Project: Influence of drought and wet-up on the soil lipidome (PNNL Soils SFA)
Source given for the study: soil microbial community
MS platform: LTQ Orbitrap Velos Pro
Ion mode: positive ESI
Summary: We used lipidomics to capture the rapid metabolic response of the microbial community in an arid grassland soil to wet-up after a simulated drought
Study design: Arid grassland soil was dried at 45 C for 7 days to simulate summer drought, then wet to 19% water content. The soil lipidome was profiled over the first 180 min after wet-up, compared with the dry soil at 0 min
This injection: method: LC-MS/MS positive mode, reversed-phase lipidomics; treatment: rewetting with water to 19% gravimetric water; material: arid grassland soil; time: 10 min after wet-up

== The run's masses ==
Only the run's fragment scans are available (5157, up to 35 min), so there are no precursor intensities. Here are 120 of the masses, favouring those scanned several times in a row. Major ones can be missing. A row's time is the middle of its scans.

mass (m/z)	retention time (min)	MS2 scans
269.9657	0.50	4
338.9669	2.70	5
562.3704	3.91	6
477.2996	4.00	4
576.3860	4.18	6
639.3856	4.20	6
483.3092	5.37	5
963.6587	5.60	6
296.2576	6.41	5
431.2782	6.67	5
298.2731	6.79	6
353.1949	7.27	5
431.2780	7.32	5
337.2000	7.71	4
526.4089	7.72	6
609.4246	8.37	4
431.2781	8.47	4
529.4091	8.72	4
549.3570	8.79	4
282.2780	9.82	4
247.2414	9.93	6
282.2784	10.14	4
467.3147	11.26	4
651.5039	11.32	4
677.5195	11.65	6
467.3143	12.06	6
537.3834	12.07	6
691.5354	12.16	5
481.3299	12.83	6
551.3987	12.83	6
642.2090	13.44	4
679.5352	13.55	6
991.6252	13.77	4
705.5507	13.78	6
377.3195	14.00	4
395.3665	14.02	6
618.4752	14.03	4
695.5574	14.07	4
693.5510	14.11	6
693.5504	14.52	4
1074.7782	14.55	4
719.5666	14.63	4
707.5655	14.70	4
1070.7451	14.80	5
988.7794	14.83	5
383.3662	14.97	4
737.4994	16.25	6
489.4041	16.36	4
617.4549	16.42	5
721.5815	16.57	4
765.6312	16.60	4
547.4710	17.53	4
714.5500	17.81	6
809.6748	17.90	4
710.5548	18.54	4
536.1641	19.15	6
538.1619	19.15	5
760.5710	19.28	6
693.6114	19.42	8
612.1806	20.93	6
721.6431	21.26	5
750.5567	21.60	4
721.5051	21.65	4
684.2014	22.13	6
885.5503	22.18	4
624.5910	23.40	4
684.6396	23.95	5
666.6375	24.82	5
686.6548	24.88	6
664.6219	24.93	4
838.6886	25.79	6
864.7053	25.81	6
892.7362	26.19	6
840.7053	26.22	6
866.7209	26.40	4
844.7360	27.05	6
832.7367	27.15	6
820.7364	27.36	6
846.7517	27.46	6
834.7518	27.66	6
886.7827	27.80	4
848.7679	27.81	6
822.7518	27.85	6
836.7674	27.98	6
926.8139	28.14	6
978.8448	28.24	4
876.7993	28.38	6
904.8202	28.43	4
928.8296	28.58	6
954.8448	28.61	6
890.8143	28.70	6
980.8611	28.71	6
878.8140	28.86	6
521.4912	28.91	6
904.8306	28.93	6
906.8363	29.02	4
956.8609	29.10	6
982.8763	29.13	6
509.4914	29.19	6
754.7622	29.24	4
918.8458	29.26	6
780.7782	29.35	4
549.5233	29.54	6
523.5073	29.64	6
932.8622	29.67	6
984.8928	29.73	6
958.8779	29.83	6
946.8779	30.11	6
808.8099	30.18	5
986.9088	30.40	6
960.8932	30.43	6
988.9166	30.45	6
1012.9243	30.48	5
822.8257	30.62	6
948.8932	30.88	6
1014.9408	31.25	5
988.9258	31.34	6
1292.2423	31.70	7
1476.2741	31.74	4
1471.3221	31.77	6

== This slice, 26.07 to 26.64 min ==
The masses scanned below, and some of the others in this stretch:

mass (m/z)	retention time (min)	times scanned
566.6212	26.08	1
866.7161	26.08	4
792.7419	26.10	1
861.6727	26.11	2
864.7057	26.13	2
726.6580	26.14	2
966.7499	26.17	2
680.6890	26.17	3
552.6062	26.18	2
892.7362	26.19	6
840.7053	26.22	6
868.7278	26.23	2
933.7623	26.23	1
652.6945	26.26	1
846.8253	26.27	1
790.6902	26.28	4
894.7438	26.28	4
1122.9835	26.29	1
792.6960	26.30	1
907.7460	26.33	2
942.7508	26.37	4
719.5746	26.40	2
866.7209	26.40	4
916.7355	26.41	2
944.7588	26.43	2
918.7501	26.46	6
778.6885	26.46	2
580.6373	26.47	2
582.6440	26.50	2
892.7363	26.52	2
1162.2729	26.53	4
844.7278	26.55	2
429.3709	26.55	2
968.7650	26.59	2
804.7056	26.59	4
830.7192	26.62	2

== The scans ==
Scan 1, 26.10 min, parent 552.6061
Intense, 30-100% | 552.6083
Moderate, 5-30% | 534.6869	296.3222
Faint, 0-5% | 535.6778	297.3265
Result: Tentative composition C37H78NO+. A better scan would help confirm this.

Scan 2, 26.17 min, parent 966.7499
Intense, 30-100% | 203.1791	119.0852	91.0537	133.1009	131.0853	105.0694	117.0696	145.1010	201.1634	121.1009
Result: Lipid: TG 60:13 (C63H96O6, [M+NH4]+).
Peak assignments: 203.1791 C15H23+; 201.1634 C15H21+; 145.1010 C11H13+; 133.1009 C10H13+; 131.0853 C10H11+; 121.1009 C9H13+; 119.0852 C9H11+; 117.0696 C9H9+; 105.0694 C8H9+; 91.0537 C7H7+

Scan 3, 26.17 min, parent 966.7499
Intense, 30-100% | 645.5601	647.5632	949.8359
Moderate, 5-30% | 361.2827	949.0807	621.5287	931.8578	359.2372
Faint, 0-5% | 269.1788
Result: Tentative composition C63H100NO6+. A better scan would help confirm this. Estimated probability 0.72.
Peak assignments: 647.5632 C44H73NO2+•; 645.5601 C45H73O2+; 359.2372 C26H31O+

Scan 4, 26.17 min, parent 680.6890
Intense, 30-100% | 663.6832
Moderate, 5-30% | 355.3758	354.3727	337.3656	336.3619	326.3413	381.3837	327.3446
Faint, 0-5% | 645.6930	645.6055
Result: Ion formula C44H90NO3+; adduct and structure open.

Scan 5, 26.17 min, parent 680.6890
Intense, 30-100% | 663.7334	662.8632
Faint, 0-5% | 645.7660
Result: Ion formula C44H90NO3+; adduct and structure open. A better scan would help confirm this. Some main peaks are unassigned, so the spectrum may be mixed.

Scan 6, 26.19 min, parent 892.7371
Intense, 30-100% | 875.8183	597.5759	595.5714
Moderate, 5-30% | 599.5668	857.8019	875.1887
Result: Tentative composition C57H98NO6+. Some main peaks are unassigned, so the spectrum may be mixed.

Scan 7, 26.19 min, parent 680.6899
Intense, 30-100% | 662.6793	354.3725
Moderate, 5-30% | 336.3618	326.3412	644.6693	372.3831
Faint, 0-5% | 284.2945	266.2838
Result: Probably Cer 44:0;O2, C44H89NO3, as [M+H]+. Estimated probability 0.87.
Peak assignments: 662.6793 C44H88NO2+ loss of H2O; 644.6693 C44H86NO+ loss of 2 H2O; 372.3831 C23H50NO2+; 354.3725 C23H48NO+; 336.3618 C23H46N+; 326.3412 C21H44NO+; 284.2945 C18H38NO+

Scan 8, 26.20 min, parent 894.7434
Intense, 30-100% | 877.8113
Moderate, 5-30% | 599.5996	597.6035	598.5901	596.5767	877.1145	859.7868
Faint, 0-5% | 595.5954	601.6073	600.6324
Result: Tentative composition C57H98NO6+. The selected precursor is its M+2 isotope peak.

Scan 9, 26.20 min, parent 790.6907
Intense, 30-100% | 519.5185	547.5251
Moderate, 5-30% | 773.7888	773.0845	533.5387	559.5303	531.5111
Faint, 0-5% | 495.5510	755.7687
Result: Ion formula C49H92NO6+; adduct and structure open. A better scan would help confirm this.

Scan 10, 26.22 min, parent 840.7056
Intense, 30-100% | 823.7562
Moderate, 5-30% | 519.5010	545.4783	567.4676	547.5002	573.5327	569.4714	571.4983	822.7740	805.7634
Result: Tentative composition C53H94NO6+.

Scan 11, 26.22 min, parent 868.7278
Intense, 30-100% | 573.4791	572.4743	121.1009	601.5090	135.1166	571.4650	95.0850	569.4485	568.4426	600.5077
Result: Ion formula C55H96NO6+; adduct and structure open. Estimated probability 0.91. Class: Glycerolipids. The selected precursor is its M+2 isotope peak.

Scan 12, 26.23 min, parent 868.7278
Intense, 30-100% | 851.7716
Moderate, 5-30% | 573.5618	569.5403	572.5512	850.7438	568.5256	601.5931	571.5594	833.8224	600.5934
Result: Ion formula C55H96NO6+; adduct and structure open. The selected precursor is its M+2 isotope peak.

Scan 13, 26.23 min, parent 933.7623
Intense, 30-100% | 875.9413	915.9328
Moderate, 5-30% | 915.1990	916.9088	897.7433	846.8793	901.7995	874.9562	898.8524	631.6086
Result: Tentative composition C59H101N2O6+. This ion alone may not settle the call. Some main peaks are unassigned, so the spectrum may be mixed.

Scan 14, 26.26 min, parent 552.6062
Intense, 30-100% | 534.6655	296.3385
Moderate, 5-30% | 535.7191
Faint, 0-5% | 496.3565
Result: Tentative composition C37H78NO+. A better scan would help confirm this.

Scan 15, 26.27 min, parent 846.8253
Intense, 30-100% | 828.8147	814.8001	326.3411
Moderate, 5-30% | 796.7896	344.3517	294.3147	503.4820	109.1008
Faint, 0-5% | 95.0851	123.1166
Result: Ion C55H108NO4+, likely [M+H]+ of C55H107NO4; structure open. Estimated probability 0.94. Class: Sphingolipids.
Peak assignments: 828.8147 C55H106NO3+ loss of H2O; 814.8001 C54H104NO3+ loss of CH4O; 796.7896 C54H102NO2+; 503.4820 C34H63O2+; 344.3517 C21H46NO2+; 326.3411 C21H44NO+; 294.3147 C20H40N+; 109.1008 C8H13+; 95.0851 C7H11+

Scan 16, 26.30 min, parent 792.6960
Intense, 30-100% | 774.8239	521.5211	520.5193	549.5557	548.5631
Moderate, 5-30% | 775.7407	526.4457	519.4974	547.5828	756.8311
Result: Tentative composition C49H92NO6+. The selected precursor is its M+2 isotope peak.

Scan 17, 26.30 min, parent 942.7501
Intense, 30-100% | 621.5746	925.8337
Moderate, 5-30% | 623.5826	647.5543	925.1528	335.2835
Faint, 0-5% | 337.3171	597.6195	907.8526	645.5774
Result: Tentative composition C61H100NO6+. A better scan would help confirm this.

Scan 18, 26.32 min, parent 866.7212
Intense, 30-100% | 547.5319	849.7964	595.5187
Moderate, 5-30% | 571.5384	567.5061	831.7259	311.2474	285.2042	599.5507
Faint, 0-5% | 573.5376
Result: Tentative composition C55H96NO6+. A better scan would help confirm this. Estimated probability 0.84.
Peak assignments: 599.5507 C44H71+; 573.5376 C42H69+; 285.2042 C16H29O4+

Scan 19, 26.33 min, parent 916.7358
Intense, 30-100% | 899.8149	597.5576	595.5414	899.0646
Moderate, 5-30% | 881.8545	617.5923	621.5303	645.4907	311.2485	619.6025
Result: Tentative composition C59H98NO6+. Estimated probability 0.80. Class: Glycerolipids.
Peak assignments: 621.5303 C38H71NO5+•; 619.6025 C41H79O3+; 597.5576 C41H73O2+; 595.5414 C41H71O2+

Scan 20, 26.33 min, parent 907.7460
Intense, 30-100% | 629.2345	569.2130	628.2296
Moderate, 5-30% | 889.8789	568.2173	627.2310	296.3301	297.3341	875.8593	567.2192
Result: Ion formula C57H99N2O6+; adduct and structure open. This ion alone may not settle the call. Some main peaks are unassigned, so the spectrum may be mixed.

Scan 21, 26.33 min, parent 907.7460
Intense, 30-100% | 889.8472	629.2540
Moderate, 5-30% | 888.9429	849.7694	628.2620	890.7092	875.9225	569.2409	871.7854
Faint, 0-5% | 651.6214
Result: Tentative composition C57H99N2O6+. This ion alone may not settle the call. Some main peaks are unassigned, so the spectrum may be mixed.

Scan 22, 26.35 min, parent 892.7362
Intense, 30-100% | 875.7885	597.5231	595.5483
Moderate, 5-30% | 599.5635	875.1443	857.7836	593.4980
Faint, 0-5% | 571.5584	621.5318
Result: Tentative composition C57H98NO6+.

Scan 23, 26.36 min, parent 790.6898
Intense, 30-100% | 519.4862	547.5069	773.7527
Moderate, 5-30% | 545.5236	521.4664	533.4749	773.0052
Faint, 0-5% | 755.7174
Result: Ion formula C49H92NO6+; adduct and structure open. A better scan would help confirm this.

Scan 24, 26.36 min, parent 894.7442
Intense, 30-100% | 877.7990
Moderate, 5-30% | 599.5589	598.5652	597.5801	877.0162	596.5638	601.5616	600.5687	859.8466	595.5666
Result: Ion formula C57H98NO6+; adduct and structure open. The selected precursor is its M+2 isotope peak.

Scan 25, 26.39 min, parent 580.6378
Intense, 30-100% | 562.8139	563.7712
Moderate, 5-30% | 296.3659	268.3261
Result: Reads as inorganic or metal-containing ion. A better scan would help confirm this. Estimated probability 0.78.

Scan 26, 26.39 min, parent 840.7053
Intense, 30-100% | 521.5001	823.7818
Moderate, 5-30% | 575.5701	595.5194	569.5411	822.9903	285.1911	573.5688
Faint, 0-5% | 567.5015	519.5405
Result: Tentative composition C53H94NO6+. A better scan would help confirm this.

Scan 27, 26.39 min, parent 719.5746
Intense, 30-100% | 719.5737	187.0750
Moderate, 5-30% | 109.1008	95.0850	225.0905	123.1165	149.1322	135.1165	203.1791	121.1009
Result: Ion C51H75O2+, likely [M+H]+ of C51H74O2; structure open. Estimated probability 0.75. Class: Prenol lipids.
Candidates for C51H74O2 [M+H]+, with the chance of each: CC(C)=CCCC(C)=CCCC(C)=CCCC(C)=CCCC(C)=CCCC(C)=CCCC(C)=CCCC(C)CCC1=C(C)C(=O)c2ccccc2C1=O, p=0.29; not listed, p=0.71
Peak assignments: 719.5737 C51H75O2+ (precursor); 225.0905 C15H13O2+; 203.1791 C15H23+; 187.0750 C12H11O2+; 149.1322 C11H17+; 135.1165 C10H15+; 123.1165 C9H15+; 121.1009 C9H13+; 109.1008 C8H13+; 95.0850 C7H11+

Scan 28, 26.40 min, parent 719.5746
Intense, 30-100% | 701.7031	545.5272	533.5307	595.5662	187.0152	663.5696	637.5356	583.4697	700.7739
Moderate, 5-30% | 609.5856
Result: Ion formula C51H75O2+; adduct and structure open. A better scan would help confirm this.

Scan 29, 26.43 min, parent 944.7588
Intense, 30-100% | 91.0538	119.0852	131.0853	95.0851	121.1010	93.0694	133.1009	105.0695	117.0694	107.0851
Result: Tentative composition C61H100NO6+.

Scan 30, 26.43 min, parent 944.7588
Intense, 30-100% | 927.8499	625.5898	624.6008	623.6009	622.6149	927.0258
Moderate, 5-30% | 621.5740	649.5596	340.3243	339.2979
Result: Tentative composition C61H100NO6+. The selected precursor is its M+2 isotope peak. Estimated probability 0.62.

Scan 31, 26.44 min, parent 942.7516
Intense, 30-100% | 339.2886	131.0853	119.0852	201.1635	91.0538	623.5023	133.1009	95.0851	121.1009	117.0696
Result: Ion C61H100NO6+, likely [M+NH4]+ of C61H96O6; structure open. Estimated probability 0.97. Class: Glycerolipids.
Peak assignments: 623.5023 C41H67O4+; 339.2886 C21H39O3+; 201.1635 C15H21+; 133.1009 C10H13+; 131.0853 C10H11+; 121.1009 C9H13+; 119.0852 C9H11+; 117.0696 C9H9+; 95.0851 C7H11+; 91.0538 C7H7+

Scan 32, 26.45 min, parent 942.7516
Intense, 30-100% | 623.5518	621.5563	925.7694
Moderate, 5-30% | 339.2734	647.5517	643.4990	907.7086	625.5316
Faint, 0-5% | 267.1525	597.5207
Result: Tentative composition C61H100NO6+.
Peak assignments: 647.5517 C48H71+; 625.5316 C45H69O+; 623.5518 C46H71+; 621.5563 C43H73O2+; 597.5207 C40H69O3+

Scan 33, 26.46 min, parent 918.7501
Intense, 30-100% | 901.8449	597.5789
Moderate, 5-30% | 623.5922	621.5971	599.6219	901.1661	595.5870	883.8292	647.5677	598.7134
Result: Tentative composition C59H100NO6+.

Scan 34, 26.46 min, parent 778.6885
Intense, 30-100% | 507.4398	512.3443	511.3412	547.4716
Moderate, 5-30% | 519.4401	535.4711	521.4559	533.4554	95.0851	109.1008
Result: Level 3: TG 45:2 | C48H88O6 | [M+NH4]+.
Peak assignments: 547.4716 C35H63O4+; 535.4711 C34H63O4+; 533.4554 C34H61O4+; 521.4559 C33H61O4+; 519.4401 C33H59O4+; 507.4398 C32H59O4+; 109.1008 C8H13+; 95.0851 C7H11+

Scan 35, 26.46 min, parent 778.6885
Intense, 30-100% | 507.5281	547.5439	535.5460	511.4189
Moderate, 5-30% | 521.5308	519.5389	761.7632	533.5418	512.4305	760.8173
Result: Tentative composition C48H92NO6+.

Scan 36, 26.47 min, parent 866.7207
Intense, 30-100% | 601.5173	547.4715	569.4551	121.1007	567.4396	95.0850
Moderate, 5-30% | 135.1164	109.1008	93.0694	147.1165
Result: triacylglycerol; TG 52:7; C55H92O6; [M+NH4]+.
Peak assignments: 601.5173 C39H69O4+; 569.4551 C37H61O4+; 567.4396 C37H59O4+; 547.4715 C35H63O4+; 147.1165 C11H15+; 135.1164 C10H15+; 121.1007 C9H13+; 109.1008 C8H13+; 95.0850 C7H11+; 93.0694 C7H9+

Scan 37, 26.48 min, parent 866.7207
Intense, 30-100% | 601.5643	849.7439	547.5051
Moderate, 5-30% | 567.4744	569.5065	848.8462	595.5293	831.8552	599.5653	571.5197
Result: Tentative composition C55H96NO6+. Estimated probability 0.85. Class: Glycerolipids.
Peak assignments: 595.5293 C37H71O5+; 571.5197 C42H67+; 567.4744 C38H63O3+; 547.5051 C36H67O3+

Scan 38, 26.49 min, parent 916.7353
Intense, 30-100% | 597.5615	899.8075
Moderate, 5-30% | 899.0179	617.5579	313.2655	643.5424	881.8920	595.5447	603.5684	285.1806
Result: Tentative composition C59H98NO6+. Estimated probability 0.68.
Peak assignments: 643.5424 C45H71O2+; 603.5684 C40H75O3+; 597.5615 C41H73O2+; 595.5447 C41H71O2+

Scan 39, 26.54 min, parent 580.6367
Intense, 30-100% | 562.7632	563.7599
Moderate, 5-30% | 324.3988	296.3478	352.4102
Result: Reads as inorganic or metal-containing ion. A better scan would help confirm this. Estimated probability 0.78.

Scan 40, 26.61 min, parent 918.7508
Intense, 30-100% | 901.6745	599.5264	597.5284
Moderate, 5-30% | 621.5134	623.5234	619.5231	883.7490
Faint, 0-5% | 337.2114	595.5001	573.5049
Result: Tentative composition C59H100NO6+. Estimated probability 0.78. Class: Glycerolipids.
Peak assignments: 623.5234 C38H71O6+; 599.5264 C39H69NO3+•; 573.5049 C34H69O6+

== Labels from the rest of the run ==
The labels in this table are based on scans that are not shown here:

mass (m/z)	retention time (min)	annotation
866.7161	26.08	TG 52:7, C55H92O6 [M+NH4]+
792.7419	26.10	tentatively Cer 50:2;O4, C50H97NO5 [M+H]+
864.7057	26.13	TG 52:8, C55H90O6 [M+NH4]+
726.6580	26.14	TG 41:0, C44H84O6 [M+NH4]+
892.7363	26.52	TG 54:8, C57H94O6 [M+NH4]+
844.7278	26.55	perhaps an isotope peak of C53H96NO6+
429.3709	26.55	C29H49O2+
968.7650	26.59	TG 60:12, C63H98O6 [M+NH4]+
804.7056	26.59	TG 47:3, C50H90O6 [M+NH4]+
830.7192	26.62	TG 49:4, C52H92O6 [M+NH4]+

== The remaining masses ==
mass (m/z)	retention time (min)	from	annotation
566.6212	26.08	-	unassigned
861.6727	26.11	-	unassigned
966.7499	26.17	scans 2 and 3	TG 60:13, C63H96O6 [M+NH4]+
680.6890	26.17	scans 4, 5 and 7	likely Cer 44:0;O2, C44H89NO3 [M+H]+
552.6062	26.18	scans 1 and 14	tentatively C37H78NO+
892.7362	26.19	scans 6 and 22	tentatively C57H98NO6+ (the spectrum may be mixed)
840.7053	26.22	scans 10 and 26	tentatively C53H94NO6+
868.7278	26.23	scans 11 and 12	perhaps an isotope peak of C55H96NO6+
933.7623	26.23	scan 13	tentatively C59H101N2O6+ (the spectrum may be mixed)
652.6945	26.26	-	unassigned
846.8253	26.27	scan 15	probably C55H107NO4 [M+H]+
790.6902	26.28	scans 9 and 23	probably C49H92NO6+
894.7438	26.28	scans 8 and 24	perhaps an isotope peak of C57H98NO6+
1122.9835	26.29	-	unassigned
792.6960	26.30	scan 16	perhaps an isotope peak of C49H92NO6+
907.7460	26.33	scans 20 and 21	probably C57H99N2O6+ (the spectrum may be mixed)
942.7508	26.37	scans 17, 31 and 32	probably C61H96O6 [M+NH4]+
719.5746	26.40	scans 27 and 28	probably C51H74O2 [M+H]+
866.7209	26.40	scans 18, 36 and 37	TG 52:7, C55H92O6 [M+NH4]+
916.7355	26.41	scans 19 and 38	tentatively C59H98NO6+
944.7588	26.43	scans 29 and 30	perhaps an isotope peak of C61H100NO6+
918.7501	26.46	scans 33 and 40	tentatively C59H100NO6+
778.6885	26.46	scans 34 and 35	TG 45:2, C48H88O6 [M+NH4]+
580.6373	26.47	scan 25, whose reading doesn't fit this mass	unassigned
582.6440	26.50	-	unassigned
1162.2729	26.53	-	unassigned